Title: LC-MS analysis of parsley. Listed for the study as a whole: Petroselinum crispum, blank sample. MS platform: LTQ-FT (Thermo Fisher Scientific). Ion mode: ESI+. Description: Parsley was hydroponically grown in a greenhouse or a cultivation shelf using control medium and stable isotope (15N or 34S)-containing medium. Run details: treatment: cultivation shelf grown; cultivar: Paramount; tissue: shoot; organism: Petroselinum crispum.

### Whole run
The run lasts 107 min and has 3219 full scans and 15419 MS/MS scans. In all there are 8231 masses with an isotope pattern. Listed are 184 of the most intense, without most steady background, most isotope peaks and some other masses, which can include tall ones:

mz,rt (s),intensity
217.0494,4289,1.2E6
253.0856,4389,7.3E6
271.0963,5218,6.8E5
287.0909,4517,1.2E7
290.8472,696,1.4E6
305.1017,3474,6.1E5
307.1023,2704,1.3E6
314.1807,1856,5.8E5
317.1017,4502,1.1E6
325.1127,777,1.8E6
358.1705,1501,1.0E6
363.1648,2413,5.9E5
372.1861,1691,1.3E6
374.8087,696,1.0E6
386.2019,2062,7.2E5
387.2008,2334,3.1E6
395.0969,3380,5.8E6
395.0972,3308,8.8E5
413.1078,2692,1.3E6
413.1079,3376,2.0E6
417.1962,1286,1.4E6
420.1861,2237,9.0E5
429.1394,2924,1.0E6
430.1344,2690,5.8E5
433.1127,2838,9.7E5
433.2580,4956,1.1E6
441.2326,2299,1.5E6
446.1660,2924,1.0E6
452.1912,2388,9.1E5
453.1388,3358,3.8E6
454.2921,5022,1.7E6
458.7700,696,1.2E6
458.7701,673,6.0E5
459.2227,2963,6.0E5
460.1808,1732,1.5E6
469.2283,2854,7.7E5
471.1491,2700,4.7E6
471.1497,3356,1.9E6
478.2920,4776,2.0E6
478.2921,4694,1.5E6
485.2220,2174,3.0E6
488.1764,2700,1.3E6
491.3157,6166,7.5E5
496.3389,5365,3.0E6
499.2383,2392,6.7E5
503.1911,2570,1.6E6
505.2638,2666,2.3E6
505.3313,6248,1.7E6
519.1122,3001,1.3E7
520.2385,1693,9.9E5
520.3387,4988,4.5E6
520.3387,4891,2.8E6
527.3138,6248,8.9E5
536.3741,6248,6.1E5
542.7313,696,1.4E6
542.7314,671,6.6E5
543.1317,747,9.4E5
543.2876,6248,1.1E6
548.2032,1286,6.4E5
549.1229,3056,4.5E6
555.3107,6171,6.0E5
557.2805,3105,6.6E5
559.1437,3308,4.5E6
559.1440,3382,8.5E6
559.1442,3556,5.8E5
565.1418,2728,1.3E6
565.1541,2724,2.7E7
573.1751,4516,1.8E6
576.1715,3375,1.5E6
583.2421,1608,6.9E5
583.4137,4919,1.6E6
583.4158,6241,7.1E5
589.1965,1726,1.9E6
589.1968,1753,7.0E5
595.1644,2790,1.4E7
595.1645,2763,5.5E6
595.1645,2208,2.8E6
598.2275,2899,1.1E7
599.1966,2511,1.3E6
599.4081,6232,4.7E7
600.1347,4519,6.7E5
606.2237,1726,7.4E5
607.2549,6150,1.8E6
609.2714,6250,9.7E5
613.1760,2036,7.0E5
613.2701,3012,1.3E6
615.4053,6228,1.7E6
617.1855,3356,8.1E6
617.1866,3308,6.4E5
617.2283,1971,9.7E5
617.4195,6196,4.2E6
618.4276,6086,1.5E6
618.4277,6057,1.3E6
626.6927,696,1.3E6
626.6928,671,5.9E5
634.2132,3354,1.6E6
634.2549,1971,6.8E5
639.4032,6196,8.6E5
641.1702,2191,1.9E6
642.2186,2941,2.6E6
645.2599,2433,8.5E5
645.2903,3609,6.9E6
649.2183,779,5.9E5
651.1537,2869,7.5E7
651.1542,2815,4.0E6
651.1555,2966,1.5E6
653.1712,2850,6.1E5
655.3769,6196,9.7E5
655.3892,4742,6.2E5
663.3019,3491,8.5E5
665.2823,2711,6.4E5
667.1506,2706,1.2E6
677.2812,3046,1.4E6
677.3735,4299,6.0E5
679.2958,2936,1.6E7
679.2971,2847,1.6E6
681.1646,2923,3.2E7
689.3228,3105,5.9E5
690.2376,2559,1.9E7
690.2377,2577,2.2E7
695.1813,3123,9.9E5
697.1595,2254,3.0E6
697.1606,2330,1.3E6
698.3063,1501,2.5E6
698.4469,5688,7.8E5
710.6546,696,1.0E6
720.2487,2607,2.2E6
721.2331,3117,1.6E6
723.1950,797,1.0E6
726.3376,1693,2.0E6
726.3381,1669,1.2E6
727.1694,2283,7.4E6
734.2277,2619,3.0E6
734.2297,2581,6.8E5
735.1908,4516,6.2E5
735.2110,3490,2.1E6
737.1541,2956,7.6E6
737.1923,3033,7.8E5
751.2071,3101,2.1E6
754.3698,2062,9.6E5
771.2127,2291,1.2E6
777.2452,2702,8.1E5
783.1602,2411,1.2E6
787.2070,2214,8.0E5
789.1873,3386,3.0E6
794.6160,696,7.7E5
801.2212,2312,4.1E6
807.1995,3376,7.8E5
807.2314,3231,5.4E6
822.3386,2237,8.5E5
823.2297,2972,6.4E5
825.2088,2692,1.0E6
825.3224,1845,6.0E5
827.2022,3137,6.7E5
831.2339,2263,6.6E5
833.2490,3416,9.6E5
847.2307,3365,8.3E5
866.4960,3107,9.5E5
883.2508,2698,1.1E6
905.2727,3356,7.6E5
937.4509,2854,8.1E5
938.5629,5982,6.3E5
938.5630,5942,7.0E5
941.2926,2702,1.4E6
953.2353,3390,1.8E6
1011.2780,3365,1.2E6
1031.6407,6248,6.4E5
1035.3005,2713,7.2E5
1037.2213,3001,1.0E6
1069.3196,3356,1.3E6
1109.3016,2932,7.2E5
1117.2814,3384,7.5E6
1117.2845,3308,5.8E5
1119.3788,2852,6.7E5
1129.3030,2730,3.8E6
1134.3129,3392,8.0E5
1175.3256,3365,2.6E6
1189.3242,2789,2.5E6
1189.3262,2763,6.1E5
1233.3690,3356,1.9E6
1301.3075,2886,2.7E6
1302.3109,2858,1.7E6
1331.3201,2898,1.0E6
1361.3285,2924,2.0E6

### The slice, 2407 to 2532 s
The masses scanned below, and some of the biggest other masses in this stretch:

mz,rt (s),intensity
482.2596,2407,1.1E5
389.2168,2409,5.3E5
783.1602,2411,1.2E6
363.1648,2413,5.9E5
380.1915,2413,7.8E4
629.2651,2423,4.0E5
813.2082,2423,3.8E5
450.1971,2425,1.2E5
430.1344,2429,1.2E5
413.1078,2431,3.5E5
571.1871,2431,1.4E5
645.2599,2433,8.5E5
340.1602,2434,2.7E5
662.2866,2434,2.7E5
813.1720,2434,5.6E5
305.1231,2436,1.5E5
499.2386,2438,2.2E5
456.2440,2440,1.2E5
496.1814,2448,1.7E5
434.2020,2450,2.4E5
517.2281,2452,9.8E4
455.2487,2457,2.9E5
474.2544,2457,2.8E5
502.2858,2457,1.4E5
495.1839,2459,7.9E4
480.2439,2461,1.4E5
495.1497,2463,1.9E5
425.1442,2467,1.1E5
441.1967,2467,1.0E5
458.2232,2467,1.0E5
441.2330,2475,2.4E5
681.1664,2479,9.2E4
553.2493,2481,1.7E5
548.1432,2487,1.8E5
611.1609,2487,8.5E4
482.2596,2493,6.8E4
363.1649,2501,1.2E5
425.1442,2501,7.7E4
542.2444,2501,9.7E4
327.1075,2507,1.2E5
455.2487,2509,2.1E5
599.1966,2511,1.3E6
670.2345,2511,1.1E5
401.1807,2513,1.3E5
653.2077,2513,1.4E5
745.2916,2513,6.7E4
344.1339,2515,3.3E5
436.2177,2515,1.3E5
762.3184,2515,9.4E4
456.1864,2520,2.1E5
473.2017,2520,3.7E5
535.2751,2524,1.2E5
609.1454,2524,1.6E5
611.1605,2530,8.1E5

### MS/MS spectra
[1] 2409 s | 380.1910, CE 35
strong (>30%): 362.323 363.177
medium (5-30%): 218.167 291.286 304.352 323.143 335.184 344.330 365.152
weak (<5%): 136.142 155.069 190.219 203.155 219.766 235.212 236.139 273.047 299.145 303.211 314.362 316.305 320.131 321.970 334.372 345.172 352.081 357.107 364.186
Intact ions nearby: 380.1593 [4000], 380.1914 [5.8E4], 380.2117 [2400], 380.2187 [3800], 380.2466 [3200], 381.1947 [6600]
Ion formula probably C16H30NO9+. The call may need more than this one scan. Some main peaks are unassigned, so the spectrum may be mixed.

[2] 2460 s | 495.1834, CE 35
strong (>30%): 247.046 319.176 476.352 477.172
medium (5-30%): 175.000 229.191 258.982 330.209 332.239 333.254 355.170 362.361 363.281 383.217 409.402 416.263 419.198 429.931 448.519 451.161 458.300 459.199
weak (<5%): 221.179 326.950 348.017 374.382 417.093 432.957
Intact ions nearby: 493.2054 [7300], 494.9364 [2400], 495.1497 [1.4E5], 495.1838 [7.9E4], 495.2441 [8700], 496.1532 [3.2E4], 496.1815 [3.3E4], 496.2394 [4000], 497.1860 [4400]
Ion formula probably C22H32NaO11+. The spectrum may be mixed.
Peak assignments: 477.172 C22H30NaO10+ loss of H2O | 319.176 C15H27O7+ | 247.046 C9H11O8+ | 175.000 C7H4NaO4+

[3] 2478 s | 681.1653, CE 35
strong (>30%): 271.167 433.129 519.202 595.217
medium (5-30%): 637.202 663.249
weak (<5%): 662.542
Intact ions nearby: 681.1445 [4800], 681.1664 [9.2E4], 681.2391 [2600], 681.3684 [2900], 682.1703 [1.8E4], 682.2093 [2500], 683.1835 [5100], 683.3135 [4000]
Formula candidates: C22H39N2O18P2+, score 0.23.

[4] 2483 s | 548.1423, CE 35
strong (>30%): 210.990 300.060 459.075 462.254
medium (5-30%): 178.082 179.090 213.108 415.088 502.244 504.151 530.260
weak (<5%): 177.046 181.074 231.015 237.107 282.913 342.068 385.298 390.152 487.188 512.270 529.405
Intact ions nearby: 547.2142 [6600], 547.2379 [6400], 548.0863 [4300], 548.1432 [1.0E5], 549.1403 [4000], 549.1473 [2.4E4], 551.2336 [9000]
Unknown.

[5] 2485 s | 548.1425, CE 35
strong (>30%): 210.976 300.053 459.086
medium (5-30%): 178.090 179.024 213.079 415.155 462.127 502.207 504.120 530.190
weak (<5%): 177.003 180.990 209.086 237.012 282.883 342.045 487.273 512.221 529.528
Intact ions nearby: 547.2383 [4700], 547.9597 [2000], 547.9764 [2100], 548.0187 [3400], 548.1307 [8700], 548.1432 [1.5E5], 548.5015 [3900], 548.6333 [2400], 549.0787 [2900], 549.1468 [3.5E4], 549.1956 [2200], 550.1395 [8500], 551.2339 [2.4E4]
No annotation.

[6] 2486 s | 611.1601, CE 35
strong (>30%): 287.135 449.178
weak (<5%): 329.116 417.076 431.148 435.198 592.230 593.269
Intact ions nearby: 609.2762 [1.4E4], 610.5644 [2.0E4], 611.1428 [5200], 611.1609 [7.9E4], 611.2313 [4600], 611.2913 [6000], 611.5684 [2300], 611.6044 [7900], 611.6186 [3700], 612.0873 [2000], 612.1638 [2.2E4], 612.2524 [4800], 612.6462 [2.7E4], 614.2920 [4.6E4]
Ion formula probably C27H31O16+. This scan alone may not settle the call.

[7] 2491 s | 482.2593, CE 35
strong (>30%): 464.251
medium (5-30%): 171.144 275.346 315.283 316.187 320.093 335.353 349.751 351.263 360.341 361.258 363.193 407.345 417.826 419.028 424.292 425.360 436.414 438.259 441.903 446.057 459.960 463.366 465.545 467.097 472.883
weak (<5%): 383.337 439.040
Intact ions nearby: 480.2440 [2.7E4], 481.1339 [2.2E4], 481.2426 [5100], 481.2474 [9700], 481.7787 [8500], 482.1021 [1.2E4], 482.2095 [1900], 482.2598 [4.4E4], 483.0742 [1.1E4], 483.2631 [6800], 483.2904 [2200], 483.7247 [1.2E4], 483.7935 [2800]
Formula candidates: C21H40NO11+, score 0.38.

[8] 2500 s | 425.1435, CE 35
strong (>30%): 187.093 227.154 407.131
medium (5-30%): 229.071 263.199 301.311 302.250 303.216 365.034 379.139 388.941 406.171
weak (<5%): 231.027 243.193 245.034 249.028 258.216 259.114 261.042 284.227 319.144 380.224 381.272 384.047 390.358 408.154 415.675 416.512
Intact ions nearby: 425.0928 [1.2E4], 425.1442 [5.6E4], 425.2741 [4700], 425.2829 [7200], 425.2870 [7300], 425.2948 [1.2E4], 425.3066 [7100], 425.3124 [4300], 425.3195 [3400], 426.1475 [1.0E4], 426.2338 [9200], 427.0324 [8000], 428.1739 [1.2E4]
Formula candidates: C19H22N4NaO6+, score 0.13. The spectrum may be mixed.

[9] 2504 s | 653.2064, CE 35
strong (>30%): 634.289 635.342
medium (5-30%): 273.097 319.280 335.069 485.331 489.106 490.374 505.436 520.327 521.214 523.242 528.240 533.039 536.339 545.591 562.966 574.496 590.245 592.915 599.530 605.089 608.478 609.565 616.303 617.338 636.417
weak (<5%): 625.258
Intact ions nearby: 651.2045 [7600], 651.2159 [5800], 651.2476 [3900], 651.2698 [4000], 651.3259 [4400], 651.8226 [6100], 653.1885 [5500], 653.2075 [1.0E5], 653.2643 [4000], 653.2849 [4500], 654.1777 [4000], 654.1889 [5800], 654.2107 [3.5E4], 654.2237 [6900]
Ion formula probably C30H37O16+. Some main peaks are unassigned, so the spectrum may be mixed.

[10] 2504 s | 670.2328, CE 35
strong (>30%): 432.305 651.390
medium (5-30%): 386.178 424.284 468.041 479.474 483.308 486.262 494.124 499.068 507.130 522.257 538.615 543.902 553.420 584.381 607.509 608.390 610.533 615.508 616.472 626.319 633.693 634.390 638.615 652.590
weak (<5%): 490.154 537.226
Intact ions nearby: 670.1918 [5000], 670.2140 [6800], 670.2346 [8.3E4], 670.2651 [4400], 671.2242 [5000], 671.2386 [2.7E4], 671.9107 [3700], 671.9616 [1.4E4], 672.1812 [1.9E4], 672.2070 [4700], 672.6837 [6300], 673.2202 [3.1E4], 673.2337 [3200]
Ion formula probably C30H40NO16+. Another ion of the same compound would help confirm this. Some main peaks are unassigned, so the spectrum may be mixed.

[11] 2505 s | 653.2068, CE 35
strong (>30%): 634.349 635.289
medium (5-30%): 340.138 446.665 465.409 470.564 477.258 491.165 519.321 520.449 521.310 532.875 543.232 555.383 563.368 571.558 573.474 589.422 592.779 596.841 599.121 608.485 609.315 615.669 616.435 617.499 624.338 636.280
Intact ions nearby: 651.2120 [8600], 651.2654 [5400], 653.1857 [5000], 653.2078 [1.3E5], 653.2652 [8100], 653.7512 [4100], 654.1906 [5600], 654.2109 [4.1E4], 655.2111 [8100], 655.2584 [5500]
Ion formula probably C30H37O16+. Some main peaks are unassigned, so the spectrum may be mixed.

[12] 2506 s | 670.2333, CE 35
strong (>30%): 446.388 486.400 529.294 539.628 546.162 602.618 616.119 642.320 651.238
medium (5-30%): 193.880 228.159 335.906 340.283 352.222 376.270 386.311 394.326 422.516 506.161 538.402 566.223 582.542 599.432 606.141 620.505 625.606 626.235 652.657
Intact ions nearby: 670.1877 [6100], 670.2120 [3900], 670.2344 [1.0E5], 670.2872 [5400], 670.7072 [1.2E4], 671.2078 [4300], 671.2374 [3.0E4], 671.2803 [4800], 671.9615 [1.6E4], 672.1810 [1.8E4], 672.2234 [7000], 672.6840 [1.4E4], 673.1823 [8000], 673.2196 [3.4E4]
Ion formula probably C30H40NO16+. Another ion of the same compound would help confirm this. Some main peaks are unassigned, so the spectrum may be mixed.

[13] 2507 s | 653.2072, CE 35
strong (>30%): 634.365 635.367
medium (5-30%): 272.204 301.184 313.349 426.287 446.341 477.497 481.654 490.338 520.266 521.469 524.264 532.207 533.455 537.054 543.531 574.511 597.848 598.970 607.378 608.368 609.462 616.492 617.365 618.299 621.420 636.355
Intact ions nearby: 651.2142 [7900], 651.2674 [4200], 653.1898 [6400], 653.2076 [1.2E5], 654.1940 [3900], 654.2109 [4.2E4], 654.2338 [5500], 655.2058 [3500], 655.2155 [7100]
Ion formula probably C30H37O16+. This scan alone may not settle the call. Some main peaks are unassigned, so the spectrum may be mixed.

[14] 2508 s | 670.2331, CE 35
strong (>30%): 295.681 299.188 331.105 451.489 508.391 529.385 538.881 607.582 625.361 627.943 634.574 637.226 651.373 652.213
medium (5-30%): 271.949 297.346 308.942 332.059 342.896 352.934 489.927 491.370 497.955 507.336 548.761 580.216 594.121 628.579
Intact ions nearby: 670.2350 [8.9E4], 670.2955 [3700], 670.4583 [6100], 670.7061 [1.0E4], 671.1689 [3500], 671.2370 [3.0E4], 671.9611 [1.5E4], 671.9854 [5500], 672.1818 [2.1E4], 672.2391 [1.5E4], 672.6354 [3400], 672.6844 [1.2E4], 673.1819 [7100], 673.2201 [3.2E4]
Ion formula probably C30H40NO16+. Some main peaks are unassigned, so the spectrum may be mixed.

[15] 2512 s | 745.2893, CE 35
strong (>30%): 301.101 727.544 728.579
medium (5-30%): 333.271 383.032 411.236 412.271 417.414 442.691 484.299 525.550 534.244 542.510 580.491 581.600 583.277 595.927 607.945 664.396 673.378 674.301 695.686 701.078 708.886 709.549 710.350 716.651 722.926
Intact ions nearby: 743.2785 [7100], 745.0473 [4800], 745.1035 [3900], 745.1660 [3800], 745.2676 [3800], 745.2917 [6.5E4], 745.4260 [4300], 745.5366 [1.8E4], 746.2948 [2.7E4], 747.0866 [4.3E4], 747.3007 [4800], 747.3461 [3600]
Ion formula probably C34H49O18+. Some main peaks are unassigned, so the spectrum may be mixed.

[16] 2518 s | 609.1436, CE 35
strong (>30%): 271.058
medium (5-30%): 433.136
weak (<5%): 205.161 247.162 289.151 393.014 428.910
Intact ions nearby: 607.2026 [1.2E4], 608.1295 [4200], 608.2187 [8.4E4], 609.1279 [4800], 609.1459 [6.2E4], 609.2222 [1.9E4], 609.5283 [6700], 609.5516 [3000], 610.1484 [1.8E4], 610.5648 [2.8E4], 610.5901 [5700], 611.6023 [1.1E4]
Ion formula probably C27H29O16+. This scan alone may not settle the call.

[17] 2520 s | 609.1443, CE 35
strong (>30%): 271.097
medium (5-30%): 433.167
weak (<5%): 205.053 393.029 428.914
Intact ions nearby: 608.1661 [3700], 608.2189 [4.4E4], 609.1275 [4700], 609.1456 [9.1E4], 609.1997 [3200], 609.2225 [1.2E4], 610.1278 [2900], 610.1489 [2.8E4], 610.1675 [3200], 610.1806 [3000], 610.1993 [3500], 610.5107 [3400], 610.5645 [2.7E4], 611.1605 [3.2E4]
Ion formula probably C27H29O16+. This scan alone may not settle the call.
Peak assignments: 271.097 C16H15O4+
Structure candidates for C27H28O16 [M+H]+, most likely first: O=C(O)C1OC(Oc2cc3oc(-c4ccccc4)cc(=O)c3c(O)c2OC2OC(CO)C(O)C(O)C2O)C(O)C(O)C1O (0.13) | Apigenin 7-glucuronosyl-glucoside, O=C(O)C1OC(OCC2OC(Oc3cc(O)c4c(=O)cc(-c5ccc(O)cc5)oc4c3)C(O)C(O)C2O)C(O)C(O)C1O (0.07) | O=C(OC1OC(CO)C(O)C(O)C1O)C1OC(Oc2cc(O)c3c(=O)cc(-c4ccc(O)cc4)oc3c2)C(O)C(O)C1O (0.03) | not listed (0.77)

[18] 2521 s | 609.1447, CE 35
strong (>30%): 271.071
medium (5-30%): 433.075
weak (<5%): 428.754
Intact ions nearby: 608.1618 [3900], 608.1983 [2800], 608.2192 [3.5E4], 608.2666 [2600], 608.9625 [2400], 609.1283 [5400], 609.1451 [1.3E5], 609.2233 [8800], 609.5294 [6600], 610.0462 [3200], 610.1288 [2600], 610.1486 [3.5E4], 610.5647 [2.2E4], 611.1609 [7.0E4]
Ion formula probably C27H29O16+. This scan alone may not settle the call. Some main peaks are unassigned, so the spectrum may be mixed.

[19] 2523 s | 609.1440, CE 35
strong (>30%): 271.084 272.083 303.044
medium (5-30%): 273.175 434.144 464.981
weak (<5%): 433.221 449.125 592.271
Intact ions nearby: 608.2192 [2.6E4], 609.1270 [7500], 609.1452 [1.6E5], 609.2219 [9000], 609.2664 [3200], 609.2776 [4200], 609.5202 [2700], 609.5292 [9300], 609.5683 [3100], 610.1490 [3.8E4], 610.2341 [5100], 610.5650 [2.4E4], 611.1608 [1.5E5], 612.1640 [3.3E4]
Ion formula probably C27H29O16+. This scan alone may not settle the call.
Peak assignments: 272.083 C19H12O2+•

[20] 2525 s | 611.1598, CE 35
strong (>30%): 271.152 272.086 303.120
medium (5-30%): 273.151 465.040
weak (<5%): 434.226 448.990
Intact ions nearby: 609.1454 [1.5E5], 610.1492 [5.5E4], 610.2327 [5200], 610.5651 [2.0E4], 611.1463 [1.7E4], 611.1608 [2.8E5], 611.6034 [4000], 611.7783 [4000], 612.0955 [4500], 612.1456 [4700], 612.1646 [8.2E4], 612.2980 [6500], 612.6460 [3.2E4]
Ion formula probably C27H31O16+. This scan alone may not settle the call.

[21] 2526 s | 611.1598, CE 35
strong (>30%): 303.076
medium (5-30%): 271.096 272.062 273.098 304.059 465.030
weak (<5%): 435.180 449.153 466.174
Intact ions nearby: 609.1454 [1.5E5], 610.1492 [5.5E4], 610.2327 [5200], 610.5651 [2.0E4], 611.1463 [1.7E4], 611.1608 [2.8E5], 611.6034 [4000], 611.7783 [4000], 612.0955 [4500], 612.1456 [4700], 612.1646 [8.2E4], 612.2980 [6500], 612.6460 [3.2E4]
Ion formula probably C27H31O16+. This scan alone may not settle the call. Some main peaks are unassigned, so the spectrum may be mixed.

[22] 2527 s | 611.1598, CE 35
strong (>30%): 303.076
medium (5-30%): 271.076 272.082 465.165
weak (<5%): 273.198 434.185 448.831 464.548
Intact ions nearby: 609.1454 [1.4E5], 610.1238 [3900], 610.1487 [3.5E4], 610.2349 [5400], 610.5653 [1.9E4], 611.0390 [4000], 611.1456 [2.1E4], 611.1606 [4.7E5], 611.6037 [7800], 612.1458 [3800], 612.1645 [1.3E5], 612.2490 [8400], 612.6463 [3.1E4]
Ion formula probably C27H31O16+. This scan alone may not settle the call. Some main peaks are unassigned, so the spectrum may be mixed.

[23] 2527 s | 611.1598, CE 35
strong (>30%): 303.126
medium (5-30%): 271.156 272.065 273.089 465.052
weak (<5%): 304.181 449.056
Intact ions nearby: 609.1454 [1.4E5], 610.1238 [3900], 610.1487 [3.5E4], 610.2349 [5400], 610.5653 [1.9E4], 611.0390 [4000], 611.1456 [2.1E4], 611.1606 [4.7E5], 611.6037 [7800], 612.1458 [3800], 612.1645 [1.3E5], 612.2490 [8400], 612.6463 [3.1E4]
Ion formula probably C27H31O16+. This scan alone may not settle the call.

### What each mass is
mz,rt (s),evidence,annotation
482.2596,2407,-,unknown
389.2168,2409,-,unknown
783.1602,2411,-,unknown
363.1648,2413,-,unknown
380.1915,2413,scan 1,tentatively C16H30NO9+ (the spectrum may be mixed)
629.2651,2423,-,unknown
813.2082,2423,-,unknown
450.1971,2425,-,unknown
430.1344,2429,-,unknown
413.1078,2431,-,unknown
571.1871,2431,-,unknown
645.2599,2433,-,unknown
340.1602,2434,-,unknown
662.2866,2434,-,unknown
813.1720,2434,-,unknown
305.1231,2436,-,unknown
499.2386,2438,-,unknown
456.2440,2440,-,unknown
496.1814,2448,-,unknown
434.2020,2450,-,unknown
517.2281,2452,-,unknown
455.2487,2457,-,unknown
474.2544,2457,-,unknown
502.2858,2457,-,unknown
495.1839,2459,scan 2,tentatively C22H32NaO11+ (the spectrum may be mixed)
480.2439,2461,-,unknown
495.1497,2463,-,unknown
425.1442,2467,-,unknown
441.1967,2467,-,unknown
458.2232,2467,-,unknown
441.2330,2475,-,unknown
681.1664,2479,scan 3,unknown
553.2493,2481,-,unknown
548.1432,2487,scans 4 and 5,unknown
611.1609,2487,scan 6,tentatively C27H31O16+
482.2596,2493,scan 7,unknown
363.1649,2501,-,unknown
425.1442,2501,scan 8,unknown
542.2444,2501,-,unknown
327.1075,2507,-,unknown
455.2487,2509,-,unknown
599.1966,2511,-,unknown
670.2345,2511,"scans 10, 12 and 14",tentatively C30H40NO16+ (the spectrum may be mixed)
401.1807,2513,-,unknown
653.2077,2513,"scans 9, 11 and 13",tentatively C30H37O16+ (the spectrum may be mixed)
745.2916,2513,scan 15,tentatively C34H49O18+ (the spectrum may be mixed)
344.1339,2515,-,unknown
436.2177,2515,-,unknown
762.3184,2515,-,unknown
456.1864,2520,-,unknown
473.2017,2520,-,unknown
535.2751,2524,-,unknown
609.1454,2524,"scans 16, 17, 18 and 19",tentatively C27H29O16+
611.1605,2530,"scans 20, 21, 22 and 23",tentatively C27H31O16+